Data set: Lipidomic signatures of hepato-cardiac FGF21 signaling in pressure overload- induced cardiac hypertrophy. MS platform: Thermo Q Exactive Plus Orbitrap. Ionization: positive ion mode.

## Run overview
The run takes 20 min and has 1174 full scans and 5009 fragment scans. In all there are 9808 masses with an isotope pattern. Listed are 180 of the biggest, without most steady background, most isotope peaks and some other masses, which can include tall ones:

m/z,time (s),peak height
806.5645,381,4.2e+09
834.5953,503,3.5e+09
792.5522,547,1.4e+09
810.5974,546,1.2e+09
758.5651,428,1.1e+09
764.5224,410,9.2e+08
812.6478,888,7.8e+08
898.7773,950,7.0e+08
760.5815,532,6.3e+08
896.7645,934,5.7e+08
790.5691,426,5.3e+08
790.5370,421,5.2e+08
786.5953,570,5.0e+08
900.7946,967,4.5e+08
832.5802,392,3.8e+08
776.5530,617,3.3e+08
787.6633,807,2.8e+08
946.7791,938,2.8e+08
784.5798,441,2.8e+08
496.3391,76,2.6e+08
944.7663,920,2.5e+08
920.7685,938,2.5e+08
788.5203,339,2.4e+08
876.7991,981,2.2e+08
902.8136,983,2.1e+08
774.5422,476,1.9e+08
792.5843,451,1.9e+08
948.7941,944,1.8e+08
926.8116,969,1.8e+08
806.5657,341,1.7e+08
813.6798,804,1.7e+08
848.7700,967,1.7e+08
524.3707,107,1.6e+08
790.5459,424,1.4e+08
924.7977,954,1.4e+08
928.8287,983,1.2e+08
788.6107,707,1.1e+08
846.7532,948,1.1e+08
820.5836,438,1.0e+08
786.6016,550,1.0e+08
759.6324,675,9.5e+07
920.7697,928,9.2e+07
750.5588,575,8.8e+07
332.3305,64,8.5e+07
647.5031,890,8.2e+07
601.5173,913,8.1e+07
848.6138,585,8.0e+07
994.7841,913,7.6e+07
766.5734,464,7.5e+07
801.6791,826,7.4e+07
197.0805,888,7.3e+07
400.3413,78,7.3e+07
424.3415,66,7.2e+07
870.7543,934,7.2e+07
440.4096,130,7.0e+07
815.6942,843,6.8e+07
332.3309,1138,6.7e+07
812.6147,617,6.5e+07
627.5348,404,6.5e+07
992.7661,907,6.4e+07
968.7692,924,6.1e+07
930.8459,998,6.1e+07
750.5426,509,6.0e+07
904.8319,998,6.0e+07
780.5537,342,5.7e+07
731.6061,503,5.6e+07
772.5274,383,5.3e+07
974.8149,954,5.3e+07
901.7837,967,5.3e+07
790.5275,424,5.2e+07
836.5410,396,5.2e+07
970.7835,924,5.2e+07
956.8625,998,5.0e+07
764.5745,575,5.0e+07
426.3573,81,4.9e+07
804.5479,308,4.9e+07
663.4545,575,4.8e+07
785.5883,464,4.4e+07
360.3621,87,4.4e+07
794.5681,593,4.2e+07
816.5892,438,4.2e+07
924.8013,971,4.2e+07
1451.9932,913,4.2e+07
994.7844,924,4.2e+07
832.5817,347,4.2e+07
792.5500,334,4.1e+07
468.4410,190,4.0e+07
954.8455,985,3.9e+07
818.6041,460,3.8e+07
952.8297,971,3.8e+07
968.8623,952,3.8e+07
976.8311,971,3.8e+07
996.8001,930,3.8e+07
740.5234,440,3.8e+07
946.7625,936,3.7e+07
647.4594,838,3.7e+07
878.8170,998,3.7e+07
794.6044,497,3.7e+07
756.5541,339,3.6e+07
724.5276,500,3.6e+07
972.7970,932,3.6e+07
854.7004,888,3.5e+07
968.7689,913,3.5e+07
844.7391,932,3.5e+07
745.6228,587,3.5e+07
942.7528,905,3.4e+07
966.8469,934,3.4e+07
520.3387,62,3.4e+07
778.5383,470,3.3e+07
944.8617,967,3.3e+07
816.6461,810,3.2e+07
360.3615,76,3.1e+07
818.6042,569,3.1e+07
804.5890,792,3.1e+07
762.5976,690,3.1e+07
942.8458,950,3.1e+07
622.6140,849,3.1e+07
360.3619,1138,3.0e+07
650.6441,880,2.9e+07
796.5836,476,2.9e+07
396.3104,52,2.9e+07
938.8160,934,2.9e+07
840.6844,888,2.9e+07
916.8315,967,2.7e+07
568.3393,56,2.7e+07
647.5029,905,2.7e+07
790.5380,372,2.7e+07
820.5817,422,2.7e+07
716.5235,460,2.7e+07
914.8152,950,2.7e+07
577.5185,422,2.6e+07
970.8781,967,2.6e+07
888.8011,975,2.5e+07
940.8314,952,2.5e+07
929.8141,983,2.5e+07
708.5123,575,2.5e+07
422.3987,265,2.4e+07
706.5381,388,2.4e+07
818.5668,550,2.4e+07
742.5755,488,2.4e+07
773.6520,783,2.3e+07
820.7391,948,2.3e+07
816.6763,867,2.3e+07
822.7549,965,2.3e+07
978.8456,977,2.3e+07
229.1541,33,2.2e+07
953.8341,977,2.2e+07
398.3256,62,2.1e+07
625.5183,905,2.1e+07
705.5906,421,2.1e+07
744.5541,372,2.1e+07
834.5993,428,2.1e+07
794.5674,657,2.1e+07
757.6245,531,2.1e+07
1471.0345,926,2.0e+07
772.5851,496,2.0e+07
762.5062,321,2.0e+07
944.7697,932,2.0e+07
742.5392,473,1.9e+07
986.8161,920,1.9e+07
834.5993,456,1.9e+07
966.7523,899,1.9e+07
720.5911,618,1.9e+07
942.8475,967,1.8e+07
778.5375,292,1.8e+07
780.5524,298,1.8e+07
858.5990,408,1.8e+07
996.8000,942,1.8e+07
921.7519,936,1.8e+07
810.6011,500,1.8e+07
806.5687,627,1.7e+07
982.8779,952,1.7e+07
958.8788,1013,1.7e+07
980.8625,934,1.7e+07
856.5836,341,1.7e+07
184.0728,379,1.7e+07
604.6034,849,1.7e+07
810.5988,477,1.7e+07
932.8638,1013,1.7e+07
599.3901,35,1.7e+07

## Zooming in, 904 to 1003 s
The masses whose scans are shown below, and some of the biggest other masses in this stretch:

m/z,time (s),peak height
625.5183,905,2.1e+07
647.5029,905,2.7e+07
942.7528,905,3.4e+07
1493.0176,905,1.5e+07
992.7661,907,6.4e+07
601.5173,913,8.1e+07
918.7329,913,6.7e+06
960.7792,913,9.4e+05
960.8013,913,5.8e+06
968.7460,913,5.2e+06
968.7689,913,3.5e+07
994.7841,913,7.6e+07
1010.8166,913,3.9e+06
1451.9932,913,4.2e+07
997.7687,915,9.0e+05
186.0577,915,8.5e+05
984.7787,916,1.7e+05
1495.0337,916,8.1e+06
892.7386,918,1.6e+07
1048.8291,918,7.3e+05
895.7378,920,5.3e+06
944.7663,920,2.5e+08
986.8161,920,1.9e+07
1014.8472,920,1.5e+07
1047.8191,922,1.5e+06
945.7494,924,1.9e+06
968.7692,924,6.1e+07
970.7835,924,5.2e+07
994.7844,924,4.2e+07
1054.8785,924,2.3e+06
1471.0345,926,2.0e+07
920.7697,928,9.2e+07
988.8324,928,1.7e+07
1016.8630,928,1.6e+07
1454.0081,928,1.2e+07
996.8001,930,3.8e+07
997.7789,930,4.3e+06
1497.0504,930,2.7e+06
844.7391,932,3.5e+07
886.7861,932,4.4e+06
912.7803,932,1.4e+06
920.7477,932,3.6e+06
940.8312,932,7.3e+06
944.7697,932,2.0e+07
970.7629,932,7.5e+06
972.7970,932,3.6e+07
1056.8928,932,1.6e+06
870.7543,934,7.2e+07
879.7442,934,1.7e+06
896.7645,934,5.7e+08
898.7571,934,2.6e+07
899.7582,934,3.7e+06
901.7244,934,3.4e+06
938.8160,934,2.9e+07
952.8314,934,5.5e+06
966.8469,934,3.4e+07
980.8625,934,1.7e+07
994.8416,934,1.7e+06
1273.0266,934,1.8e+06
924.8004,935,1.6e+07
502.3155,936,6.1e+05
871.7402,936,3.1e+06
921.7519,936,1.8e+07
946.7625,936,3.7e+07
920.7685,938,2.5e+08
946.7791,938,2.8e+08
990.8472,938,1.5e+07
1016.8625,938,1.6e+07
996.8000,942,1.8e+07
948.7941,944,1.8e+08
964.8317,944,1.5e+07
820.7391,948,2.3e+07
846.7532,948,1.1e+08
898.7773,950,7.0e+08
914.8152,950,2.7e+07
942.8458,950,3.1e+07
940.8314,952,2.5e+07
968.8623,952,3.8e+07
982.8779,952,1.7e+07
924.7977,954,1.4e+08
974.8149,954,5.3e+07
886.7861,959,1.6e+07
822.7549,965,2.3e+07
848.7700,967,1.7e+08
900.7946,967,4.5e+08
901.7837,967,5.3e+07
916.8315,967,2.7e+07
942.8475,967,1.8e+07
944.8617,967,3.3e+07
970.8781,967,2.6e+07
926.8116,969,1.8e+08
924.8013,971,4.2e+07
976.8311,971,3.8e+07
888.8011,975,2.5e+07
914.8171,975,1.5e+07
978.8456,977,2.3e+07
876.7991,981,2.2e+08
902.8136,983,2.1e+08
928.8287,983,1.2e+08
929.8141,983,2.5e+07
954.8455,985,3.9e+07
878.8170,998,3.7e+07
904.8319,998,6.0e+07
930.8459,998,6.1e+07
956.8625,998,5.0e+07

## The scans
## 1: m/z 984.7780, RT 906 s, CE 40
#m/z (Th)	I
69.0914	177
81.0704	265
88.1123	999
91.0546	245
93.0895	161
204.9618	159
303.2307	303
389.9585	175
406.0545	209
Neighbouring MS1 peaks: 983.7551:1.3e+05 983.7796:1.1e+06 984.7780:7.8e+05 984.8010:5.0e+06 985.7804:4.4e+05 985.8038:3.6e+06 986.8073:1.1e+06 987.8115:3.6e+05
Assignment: Tentative composition C58H107NNaO9+. This ion alone may not settle the call. Estimated probability 0.57. The spectrum may be mixed.
Peak formulas, by exact mass: 303.2307 C18H32NaO2+; 91.0546 C7H7+; 88.1123 C5H14N+; 81.0704 C6H9+

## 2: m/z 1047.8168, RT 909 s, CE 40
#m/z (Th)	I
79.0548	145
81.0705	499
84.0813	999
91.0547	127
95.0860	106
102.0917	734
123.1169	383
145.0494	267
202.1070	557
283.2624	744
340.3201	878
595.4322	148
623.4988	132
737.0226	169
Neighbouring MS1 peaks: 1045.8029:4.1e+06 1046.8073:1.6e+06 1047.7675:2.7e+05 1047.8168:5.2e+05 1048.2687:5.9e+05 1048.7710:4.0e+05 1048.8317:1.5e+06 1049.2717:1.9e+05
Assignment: Low-mass fragments fit 123.1169 C9H15+, 95.0860 C7H11+, 91.0547 C7H7+, 84.0813 C5H10N+, 81.0705 C6H9+, 79.0548 C6H7+. Formula: undetermined. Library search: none. The spectrum may be mixed.

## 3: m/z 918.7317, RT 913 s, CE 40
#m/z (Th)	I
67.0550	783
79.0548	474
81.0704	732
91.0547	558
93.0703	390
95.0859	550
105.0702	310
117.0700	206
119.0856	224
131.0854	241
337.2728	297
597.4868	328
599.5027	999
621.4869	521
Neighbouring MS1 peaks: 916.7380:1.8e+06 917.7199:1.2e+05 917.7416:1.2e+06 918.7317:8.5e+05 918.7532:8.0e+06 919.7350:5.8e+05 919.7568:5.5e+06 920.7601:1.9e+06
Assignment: Low-mass fragments fit 131.0854 C10H11+, 119.0856 C9H11+, 117.0700 C9H9+, 105.0702 C8H9+, 95.0859 C7H11+, 93.0703 C7H9+, 91.0547 C7H7+, 81.0704 C6H9+, 79.0548 C6H7+, 67.0550 C5H7+. Formula: undetermined. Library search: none. The spectrum may be mixed.

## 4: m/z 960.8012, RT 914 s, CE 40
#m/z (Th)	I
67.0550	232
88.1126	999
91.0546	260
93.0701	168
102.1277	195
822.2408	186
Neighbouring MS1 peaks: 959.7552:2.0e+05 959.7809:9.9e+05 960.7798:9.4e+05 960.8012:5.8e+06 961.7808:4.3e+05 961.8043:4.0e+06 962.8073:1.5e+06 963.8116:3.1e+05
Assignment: Tentative composition C62H106NO6+. This scan alone may not settle the call. Estimated probability 0.69.
Peak formulas, by exact mass: 93.0701 C7H9+; 91.0546 C7H7+; 67.0550 C5H7+

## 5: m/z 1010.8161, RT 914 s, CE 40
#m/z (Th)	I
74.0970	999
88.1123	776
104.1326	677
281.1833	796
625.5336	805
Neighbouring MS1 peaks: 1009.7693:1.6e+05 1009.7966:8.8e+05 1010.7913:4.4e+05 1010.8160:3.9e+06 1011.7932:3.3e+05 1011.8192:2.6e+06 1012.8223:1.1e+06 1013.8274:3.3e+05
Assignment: Tentative composition C66H108NO6+. Estimated probability 0.53.
Peak formulas, by exact mass: 625.5336 C45H69O+

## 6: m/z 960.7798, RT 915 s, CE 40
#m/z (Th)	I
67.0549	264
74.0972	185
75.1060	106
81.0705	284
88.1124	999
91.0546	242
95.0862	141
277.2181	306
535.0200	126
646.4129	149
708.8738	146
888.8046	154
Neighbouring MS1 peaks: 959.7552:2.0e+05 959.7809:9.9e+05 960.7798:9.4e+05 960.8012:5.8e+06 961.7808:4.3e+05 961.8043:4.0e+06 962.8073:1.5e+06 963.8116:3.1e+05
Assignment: Tentative composition C62H104NO6+. What was isolated is the M+2 isotope of that ion. Estimated probability 0.58. The spectrum may be mixed.

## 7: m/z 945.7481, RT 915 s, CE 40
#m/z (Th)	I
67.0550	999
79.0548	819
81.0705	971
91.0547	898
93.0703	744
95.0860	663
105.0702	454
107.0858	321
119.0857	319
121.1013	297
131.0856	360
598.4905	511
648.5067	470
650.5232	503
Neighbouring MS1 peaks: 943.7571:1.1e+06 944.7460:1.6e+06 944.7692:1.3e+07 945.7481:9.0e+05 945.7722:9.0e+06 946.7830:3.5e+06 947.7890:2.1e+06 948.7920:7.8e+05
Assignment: Low-mass fragments fit 131.0856 C10H11+, 121.1013 C9H13+, 119.0857 C9H11+, 107.0858 C8H11+, 105.0702 C8H9+, 95.0860 C7H11+, 93.0703 C7H9+, 91.0547 C7H7+, 81.0705 C6H9+, 79.0548 C6H7+, 67.0550 C5H7+. Formula: undetermined. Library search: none. The spectrum may be mixed.

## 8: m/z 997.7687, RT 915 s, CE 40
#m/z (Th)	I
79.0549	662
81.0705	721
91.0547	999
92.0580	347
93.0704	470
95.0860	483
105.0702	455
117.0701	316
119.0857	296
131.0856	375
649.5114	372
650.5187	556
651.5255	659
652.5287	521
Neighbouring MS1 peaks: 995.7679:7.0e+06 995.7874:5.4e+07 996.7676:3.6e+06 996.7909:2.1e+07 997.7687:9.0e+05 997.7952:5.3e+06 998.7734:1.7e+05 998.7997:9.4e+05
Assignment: Low-mass fragments fit 131.0856 C10H11+, 119.0857 C9H11+, 117.0701 C9H9+, 105.0702 C8H9+, 95.0860 C7H11+, 93.0704 C7H9+, 91.0547 C7H7+, 81.0705 C6H9+, 79.0549 C6H7+. Formula: undetermined. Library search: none. The spectrum may be mixed.

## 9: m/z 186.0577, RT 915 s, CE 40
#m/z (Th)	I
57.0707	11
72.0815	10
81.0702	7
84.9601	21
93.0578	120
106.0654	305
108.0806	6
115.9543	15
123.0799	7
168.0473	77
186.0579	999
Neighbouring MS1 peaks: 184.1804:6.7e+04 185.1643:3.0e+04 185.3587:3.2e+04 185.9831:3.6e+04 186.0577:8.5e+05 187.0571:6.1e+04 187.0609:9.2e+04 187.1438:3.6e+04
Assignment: Tentative composition C8H12NO2S+. This spectrum alone may not be enough to confirm it. Estimated probability 0.84.
Peak formulas, by exact mass: 186.0579 C8H12NO2S+ precursor; 168.0473 C8H10NOS+ (H2O lost); 106.0654 C7H8N+ (CH4O2S lost); 93.0578 C6H7N+•

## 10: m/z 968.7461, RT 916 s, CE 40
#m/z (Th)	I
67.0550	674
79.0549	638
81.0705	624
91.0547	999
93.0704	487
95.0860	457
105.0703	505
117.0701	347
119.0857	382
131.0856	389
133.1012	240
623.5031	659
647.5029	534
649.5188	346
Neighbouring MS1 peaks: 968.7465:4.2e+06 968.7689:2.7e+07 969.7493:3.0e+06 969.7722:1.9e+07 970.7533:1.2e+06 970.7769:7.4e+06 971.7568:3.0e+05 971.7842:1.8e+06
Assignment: Low-mass fragments fit 133.1012 C10H13+, 131.0856 C10H11+, 119.0857 C9H11+, 117.0701 C9H9+, 105.0703 C8H9+, 95.0860 C7H11+, 93.0704 C7H9+, 91.0547 C7H7+, 81.0705 C6H9+, 79.0549 C6H7+, 67.0550 C5H7+. Formula: undetermined. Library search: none. The spectrum may be mixed.

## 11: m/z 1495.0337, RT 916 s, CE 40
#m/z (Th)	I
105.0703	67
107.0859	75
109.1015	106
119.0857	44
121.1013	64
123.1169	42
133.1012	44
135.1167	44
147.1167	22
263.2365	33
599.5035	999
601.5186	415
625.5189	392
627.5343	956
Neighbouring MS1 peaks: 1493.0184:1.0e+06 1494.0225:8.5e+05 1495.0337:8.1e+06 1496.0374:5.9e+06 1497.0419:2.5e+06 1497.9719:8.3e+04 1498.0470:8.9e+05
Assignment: Tentative composition C83H150NO17P2+. Some main peaks are unassigned, so the spectrum may be mixed.

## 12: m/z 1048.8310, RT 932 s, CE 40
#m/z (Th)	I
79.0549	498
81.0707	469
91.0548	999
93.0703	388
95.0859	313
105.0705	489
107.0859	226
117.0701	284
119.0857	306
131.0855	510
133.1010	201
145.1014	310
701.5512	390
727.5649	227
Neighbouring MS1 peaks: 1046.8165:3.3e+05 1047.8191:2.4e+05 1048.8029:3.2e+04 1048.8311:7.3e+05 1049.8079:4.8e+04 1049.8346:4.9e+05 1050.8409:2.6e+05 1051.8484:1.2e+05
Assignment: Likely formula C69H106O6 ([M+NH4]+, ion C69H110NO6+). Estimated probability 0.84.
Peak formulas, by exact mass: 727.5649 C49H75O4+; 701.5512 C47H73O4+; 145.1014 C11H13+; 133.1010 C10H13+; 131.0855 C10H11+; 119.0857 C9H11+; 117.0701 C9H9+; 107.0859 C8H11+; 105.0705 C8H9+; 95.0859 C7H11+; 93.0703 C7H9+; 91.0548 C7H7+; 81.0707 C6H9+; 79.0549 C6H7+

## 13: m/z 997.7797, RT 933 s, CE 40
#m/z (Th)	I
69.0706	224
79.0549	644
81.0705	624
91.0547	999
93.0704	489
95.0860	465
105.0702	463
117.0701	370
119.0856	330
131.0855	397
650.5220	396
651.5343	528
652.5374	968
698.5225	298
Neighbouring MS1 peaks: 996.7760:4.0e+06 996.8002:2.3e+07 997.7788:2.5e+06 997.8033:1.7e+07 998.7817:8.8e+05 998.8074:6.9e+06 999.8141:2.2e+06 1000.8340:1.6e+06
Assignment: Low-mass fragments fit 131.0855 C10H11+, 119.0856 C9H11+, 117.0701 C9H9+, 105.0702 C8H9+, 95.0860 C7H11+, 93.0704 C7H9+, 91.0547 C7H7+, 81.0705 C6H9+, 79.0549 C6H7+, 69.0706 C5H9+. Formula: undetermined. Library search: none. The spectrum may be mixed.

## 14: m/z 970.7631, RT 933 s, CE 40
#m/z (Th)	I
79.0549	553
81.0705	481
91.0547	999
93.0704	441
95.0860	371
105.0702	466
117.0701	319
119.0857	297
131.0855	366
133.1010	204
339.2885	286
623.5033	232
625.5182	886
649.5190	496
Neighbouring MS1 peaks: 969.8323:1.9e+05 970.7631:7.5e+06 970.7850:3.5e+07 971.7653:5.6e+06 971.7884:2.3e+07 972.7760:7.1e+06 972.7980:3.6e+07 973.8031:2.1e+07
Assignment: Low-mass fragments fit 133.1010 C10H13+, 131.0855 C10H11+, 119.0857 C9H11+, 117.0701 C9H9+, 105.0702 C8H9+, 95.0860 C7H11+, 93.0704 C7H9+, 91.0547 C7H7+, 81.0705 C6H9+, 79.0549 C6H7+. Formula: undetermined. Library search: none. The spectrum may be mixed.

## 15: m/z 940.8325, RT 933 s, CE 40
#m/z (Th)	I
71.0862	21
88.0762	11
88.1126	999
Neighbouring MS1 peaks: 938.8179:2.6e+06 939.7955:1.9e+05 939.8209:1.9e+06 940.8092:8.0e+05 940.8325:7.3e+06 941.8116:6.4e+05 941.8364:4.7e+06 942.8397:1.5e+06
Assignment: Tentative composition C60H110NO6+. Estimated probability 0.82.

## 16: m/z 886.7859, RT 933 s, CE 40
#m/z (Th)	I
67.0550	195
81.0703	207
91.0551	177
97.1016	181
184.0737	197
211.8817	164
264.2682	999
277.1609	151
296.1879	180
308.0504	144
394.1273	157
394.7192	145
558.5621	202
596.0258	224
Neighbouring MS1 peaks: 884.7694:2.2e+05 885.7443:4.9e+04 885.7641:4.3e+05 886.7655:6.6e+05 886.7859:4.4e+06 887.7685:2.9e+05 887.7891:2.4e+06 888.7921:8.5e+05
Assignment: Tentative composition C56H104NO6+. Estimated probability 0.75.
Peak formulas, by exact mass: 558.5621 C38H72NO+; 296.1879 C16H26NO4+; 277.1609 C20H21O+; 264.2682 C18H34N+; 97.1016 C7H13+; 91.0551 C7H7+; 81.0703 C6H9+; 67.0550 C5H7+

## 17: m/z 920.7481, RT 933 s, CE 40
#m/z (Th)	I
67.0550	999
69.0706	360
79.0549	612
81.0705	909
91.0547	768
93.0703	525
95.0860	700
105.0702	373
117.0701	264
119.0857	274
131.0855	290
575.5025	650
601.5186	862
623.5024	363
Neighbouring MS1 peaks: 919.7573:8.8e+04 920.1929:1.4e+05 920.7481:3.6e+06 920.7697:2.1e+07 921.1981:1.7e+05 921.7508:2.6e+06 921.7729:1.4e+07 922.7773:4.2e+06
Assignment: Low-mass fragments fit 131.0855 C10H11+, 119.0857 C9H11+, 117.0701 C9H9+, 105.0702 C8H9+, 95.0860 C7H11+, 93.0703 C7H9+, 91.0547 C7H7+, 81.0705 C6H9+, 79.0549 C6H7+, 69.0706 C5H9+, 67.0550 C5H7+. Formula: undetermined. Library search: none. The spectrum may be mixed.

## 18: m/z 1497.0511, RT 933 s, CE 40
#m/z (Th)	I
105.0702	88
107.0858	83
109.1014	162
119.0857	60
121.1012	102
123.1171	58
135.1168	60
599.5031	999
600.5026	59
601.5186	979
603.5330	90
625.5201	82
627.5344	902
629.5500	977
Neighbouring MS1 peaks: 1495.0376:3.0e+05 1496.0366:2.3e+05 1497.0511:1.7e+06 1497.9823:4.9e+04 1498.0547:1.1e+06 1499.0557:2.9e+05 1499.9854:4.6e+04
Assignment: The ion is C83H152NO17P2+. Some main peaks are unassigned, so the spectrum may be mixed.

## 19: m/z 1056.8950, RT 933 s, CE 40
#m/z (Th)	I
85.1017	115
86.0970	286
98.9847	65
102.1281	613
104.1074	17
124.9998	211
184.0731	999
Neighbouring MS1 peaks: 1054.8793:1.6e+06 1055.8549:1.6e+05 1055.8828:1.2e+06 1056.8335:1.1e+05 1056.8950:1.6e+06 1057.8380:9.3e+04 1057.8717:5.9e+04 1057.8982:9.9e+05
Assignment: Low-mass fragments fit 102.1281 C6H16N+, 86.0970 C5H12N+, 85.1017 C6H13+. Formula: undetermined. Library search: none.

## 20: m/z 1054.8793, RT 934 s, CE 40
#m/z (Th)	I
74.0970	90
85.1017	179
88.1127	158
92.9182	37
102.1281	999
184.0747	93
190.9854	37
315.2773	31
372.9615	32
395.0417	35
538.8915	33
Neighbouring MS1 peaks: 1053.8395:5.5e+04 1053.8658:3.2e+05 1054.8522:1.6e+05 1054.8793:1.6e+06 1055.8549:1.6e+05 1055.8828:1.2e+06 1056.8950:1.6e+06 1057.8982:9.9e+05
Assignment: Low-mass fragments fit 102.1281 C6H16N+, 88.1127 C5H14N+, 85.1017 C6H13+, 74.0970 C4H12N+. Formula: undetermined. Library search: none.

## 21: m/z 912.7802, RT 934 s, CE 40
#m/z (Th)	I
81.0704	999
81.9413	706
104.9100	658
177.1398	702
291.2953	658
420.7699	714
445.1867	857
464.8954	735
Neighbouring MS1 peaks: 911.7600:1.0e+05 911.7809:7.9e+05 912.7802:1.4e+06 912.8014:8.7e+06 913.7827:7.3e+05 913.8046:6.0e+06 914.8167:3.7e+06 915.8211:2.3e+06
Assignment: Tentative composition C58H104NO6+. What was isolated is the M+2 isotope of that ion. The spectrum may be mixed.

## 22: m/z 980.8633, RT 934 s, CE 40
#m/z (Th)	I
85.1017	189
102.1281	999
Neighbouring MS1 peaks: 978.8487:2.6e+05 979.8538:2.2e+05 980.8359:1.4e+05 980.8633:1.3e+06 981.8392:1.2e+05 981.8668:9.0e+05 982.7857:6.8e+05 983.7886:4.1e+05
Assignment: Tentative composition C63H114NO6+. Estimated probability 0.81.
Peak formulas, by exact mass: 85.1017 C6H13+

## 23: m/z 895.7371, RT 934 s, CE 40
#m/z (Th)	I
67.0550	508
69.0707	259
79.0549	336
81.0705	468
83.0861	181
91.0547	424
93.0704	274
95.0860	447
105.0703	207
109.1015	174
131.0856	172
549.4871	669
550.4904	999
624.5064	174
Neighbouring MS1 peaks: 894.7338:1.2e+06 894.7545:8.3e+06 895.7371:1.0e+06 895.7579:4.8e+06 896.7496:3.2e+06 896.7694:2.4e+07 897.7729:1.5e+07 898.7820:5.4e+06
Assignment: Tentative composition C55H100NaO7+. This ion alone may not settle the call. Estimated probability 0.77. The spectrum may be mixed.
Peak formulas, by exact mass: 131.0856 C10H11+; 109.1015 C8H13+; 105.0703 C8H9+; 95.0860 C7H11+; 93.0704 C7H9+; 91.0547 C7H7+; 83.0861 C6H11+; 81.0705 C6H9+; 79.0549 C6H7+; 69.0707 C5H9+; 67.0550 C5H7+

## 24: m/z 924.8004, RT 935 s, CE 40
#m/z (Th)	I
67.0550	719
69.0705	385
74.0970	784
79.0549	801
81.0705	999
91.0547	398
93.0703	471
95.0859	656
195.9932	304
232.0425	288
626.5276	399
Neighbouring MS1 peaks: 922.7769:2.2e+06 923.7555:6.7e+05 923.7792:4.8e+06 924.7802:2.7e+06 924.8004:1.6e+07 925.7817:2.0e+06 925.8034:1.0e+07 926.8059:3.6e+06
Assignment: Tentative composition C59H106NO6+. Estimated probability 0.80.
Peak formulas, by exact mass: 626.5276 C41H70O4+•; 95.0859 C7H11+; 93.0703 C7H9+; 91.0547 C7H7+; 81.0705 C6H9+; 79.0549 C6H7+; 69.0705 C5H9+; 67.0550 C5H7+

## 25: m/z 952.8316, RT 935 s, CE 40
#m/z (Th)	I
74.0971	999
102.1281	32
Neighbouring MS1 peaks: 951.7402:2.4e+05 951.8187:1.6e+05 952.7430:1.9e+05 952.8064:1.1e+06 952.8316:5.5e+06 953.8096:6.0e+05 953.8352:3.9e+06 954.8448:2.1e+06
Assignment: Tentative composition C61H110NO6+. Estimated probability 0.88.

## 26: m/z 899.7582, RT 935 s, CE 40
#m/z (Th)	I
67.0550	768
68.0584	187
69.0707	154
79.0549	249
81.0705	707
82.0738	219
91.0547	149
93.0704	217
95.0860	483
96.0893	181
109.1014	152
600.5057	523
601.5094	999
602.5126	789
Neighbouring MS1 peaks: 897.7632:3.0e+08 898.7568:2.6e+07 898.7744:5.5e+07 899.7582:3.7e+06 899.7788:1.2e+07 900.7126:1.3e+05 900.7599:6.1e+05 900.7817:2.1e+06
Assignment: Low-mass fragments fit 109.1014 C8H13+, 95.0860 C7H11+, 93.0704 C7H9+, 91.0547 C7H7+, 81.0705 C6H9+, 79.0549 C6H7+, 69.0707 C5H9+, 67.0550 C5H7+. Formula: undetermined. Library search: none. The spectrum may be mixed.

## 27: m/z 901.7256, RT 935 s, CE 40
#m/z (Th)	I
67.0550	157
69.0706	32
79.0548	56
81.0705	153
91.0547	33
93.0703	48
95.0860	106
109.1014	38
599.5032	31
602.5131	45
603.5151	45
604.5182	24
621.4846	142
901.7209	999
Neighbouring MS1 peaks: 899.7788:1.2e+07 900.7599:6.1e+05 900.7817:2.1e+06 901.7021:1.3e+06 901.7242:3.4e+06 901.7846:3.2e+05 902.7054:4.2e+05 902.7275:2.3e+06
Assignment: Low-mass fragments fit 109.1014 C8H13+, 95.0860 C7H11+, 93.0703 C7H9+, 91.0547 C7H7+, 81.0705 C6H9+, 79.0548 C6H7+, 69.0706 C5H9+, 67.0550 C5H7+. Formula: undetermined. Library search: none.

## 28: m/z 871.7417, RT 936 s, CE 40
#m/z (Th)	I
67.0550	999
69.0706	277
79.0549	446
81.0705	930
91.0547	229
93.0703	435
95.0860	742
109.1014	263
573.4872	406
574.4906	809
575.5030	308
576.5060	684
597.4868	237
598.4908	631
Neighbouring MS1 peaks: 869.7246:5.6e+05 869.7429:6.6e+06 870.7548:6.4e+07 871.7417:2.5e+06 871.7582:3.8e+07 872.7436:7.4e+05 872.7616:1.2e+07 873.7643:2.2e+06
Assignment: Low-mass fragments fit 109.1014 C8H13+, 95.0860 C7H11+, 93.0703 C7H9+, 91.0547 C7H7+, 81.0705 C6H9+, 79.0549 C6H7+, 69.0706 C5H9+, 67.0550 C5H7+. Formula: undetermined. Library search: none. The spectrum may be mixed.

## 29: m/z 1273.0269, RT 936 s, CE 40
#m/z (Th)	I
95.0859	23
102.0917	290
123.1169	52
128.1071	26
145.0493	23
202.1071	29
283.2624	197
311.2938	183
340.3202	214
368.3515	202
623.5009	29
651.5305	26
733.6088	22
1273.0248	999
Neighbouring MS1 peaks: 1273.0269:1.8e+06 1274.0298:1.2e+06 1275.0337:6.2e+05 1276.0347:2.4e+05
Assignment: Low-mass fragments fit 123.1169 C9H15+, 95.0859 C7H11+. Formula: undetermined. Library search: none.

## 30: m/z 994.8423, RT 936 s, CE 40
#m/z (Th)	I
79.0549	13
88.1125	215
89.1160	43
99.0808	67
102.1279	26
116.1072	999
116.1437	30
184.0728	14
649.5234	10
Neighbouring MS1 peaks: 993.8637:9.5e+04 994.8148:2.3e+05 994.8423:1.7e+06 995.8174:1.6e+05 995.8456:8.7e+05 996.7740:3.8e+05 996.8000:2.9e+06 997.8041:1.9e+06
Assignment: Tentative composition C63H112NO7+. This ion alone may not settle the call. Estimated probability 0.59.
Peak formulas, by exact mass: 116.1072 C6H14NO+; 99.0808 C6H11O+; 88.1125 C5H14N+

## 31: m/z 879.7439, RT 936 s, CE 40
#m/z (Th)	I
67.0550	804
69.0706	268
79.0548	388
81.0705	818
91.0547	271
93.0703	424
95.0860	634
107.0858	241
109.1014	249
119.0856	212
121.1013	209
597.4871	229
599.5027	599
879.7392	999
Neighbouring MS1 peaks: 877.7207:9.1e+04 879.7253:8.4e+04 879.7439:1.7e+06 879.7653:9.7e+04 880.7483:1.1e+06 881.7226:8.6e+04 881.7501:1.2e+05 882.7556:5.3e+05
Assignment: Low-mass fragments fit 121.1013 C9H13+, 119.0856 C9H11+, 109.1014 C8H13+, 107.0858 C8H11+, 95.0860 C7H11+, 93.0703 C7H9+, 91.0547 C7H7+, 81.0705 C6H9+, 79.0548 C6H7+, 69.0706 C5H9+, 67.0550 C5H7+. Formula: undetermined. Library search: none.

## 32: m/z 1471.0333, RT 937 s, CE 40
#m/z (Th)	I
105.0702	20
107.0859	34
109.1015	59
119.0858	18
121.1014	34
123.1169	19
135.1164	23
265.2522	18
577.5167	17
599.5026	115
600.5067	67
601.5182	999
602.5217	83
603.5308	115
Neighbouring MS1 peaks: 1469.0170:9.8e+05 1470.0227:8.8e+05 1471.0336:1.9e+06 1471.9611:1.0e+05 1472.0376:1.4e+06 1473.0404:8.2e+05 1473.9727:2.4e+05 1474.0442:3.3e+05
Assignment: The ion is C81H148NO17P2+. What was isolated is the M+2 isotope of that ion.

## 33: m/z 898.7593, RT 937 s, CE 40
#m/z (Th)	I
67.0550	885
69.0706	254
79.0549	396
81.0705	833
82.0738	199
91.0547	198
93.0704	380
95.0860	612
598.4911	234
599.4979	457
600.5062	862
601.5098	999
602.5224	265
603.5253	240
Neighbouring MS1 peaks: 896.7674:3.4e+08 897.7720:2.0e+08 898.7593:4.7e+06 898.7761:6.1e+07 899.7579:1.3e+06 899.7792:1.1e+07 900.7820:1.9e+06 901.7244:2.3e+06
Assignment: Low-mass fragments fit 95.0860 C7H11+, 93.0704 C7H9+, 91.0547 C7H7+, 81.0705 C6H9+, 79.0549 C6H7+, 69.0706 C5H9+, 67.0550 C5H7+. Formula: undetermined. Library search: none. The spectrum may be mixed.

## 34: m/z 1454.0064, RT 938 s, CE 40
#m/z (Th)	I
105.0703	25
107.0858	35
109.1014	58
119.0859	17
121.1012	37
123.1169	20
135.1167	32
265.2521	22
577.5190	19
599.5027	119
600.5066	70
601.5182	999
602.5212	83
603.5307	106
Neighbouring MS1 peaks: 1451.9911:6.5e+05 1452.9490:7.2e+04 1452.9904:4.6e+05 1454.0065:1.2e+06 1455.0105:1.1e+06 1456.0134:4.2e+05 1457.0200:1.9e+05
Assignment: Tentative composition C81H147O17P2+. Some main peaks are unassigned, so the spectrum may be mixed.

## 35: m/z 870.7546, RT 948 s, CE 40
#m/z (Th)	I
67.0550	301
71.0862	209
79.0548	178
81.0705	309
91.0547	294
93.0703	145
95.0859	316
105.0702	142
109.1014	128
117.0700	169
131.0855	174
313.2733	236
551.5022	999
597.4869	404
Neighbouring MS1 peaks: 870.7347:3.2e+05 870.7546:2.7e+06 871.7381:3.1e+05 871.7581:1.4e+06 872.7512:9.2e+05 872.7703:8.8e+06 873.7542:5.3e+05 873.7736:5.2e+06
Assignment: Level 3: TG 52:5 | C55H96O6 | [M+NH4]+. Sum composition; the individual chains are not resolved.
Peak formulas, by exact mass: 597.4869 C39H65O4+; 551.5022 C35H67O4+; 313.2733 C19H37O3+; 131.0855 C10H11+; 117.0700 C9H9+; 109.1014 C8H13+; 105.0702 C8H9+; 95.0859 C7H11+; 93.0703 C7H9+; 91.0547 C7H7+; 81.0705 C6H9+; 79.0548 C6H7+; 71.0862 C5H11+; 67.0550 C5H7+

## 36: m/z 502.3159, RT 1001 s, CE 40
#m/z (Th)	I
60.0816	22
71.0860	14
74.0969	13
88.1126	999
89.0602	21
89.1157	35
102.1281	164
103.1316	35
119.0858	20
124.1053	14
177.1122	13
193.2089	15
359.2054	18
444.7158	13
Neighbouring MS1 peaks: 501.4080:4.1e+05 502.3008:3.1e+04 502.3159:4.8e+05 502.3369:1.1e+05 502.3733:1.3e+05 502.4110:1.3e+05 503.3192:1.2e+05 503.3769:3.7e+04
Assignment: Tentative composition C29H44NO6+. This spectrum alone may not be enough to confirm it. Estimated probability 0.83.

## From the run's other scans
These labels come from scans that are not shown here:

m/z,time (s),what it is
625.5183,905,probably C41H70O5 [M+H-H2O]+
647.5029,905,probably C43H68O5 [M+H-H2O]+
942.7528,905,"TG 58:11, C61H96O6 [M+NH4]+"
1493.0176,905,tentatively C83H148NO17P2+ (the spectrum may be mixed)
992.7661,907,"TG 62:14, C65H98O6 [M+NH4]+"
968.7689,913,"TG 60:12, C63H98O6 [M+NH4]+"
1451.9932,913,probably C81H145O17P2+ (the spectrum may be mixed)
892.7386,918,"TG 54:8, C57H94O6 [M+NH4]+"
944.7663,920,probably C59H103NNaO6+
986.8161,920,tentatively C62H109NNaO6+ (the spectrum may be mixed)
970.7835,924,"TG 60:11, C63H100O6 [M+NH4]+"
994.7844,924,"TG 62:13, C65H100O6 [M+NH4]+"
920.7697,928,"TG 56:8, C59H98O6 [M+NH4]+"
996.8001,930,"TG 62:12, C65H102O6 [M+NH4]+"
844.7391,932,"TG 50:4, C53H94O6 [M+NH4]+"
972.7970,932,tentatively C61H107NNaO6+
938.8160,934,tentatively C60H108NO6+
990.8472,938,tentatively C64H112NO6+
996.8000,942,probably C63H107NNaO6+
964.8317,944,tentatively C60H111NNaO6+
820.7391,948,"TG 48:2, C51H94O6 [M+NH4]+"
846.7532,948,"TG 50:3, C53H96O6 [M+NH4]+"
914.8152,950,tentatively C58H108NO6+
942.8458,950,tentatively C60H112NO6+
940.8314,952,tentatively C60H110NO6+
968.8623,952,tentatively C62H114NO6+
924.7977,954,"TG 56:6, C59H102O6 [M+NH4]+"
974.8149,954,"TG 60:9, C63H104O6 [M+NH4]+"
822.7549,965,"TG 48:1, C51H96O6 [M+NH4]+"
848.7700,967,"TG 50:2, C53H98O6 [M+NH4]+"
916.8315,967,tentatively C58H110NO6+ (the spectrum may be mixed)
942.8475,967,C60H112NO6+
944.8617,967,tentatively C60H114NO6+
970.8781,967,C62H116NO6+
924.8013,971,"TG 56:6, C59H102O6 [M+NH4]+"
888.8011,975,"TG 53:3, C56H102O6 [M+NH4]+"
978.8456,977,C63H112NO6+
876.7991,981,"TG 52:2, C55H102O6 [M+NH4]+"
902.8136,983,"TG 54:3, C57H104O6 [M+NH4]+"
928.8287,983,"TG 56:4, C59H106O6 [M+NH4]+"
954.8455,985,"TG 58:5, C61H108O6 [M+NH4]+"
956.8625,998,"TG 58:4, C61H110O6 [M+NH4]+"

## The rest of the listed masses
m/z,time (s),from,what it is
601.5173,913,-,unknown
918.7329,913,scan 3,unknown
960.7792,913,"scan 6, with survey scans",probably an isotope peak of 959.7843
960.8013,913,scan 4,tentatively C62H106NO6+
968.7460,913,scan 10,unknown
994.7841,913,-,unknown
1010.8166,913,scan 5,tentatively C66H108NO6+
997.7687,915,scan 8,unknown
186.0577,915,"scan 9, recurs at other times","tentatively C8H12NO2S+ (perhaps background, or a peak's tail)"
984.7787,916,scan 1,tentatively C58H107NNaO9+ (the spectrum may be mixed)
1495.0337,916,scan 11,tentatively C83H150NO17P2+ (the spectrum may be mixed)
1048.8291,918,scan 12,probably C69H106O6 [M+NH4]+
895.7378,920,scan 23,tentatively C55H100NaO7+ (the spectrum may be mixed)
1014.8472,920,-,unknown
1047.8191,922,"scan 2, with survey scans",probably an isotope peak of 1046.8156
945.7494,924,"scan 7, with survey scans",probably an isotope peak of 944.7462
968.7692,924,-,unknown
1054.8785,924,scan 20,unknown
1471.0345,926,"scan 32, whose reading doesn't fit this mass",unknown
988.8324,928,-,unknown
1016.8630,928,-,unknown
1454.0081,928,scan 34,tentatively C81H147O17P2+ (the spectrum may be mixed)
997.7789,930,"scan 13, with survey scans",probably an isotope peak of 996.7764
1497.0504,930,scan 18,probably C83H152NO17P2+ (the spectrum may be mixed)
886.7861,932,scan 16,tentatively C56H104NO6+
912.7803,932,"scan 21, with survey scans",probably an isotope peak of 910.7841
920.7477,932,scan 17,unknown
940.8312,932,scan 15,tentatively C60H110NO6+
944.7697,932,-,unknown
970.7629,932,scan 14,unknown
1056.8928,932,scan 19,unknown
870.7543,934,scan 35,"TG 52:5, C55H96O6 [M+NH4]+"
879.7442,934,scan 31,unknown
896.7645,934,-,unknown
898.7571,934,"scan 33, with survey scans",probably an isotope peak of 896.7645
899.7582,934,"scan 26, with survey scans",probably an isotope peak of 896.7645
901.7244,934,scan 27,unknown
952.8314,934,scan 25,tentatively C61H110NO6+
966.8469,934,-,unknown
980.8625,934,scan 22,tentatively C63H114NO6+
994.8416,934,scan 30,tentatively C63H112NO7+
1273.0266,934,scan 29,unknown
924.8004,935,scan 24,tentatively C59H106NO6+
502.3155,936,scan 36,tentatively C29H44NO6+
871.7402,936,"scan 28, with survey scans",probably an isotope peak of 868.7395
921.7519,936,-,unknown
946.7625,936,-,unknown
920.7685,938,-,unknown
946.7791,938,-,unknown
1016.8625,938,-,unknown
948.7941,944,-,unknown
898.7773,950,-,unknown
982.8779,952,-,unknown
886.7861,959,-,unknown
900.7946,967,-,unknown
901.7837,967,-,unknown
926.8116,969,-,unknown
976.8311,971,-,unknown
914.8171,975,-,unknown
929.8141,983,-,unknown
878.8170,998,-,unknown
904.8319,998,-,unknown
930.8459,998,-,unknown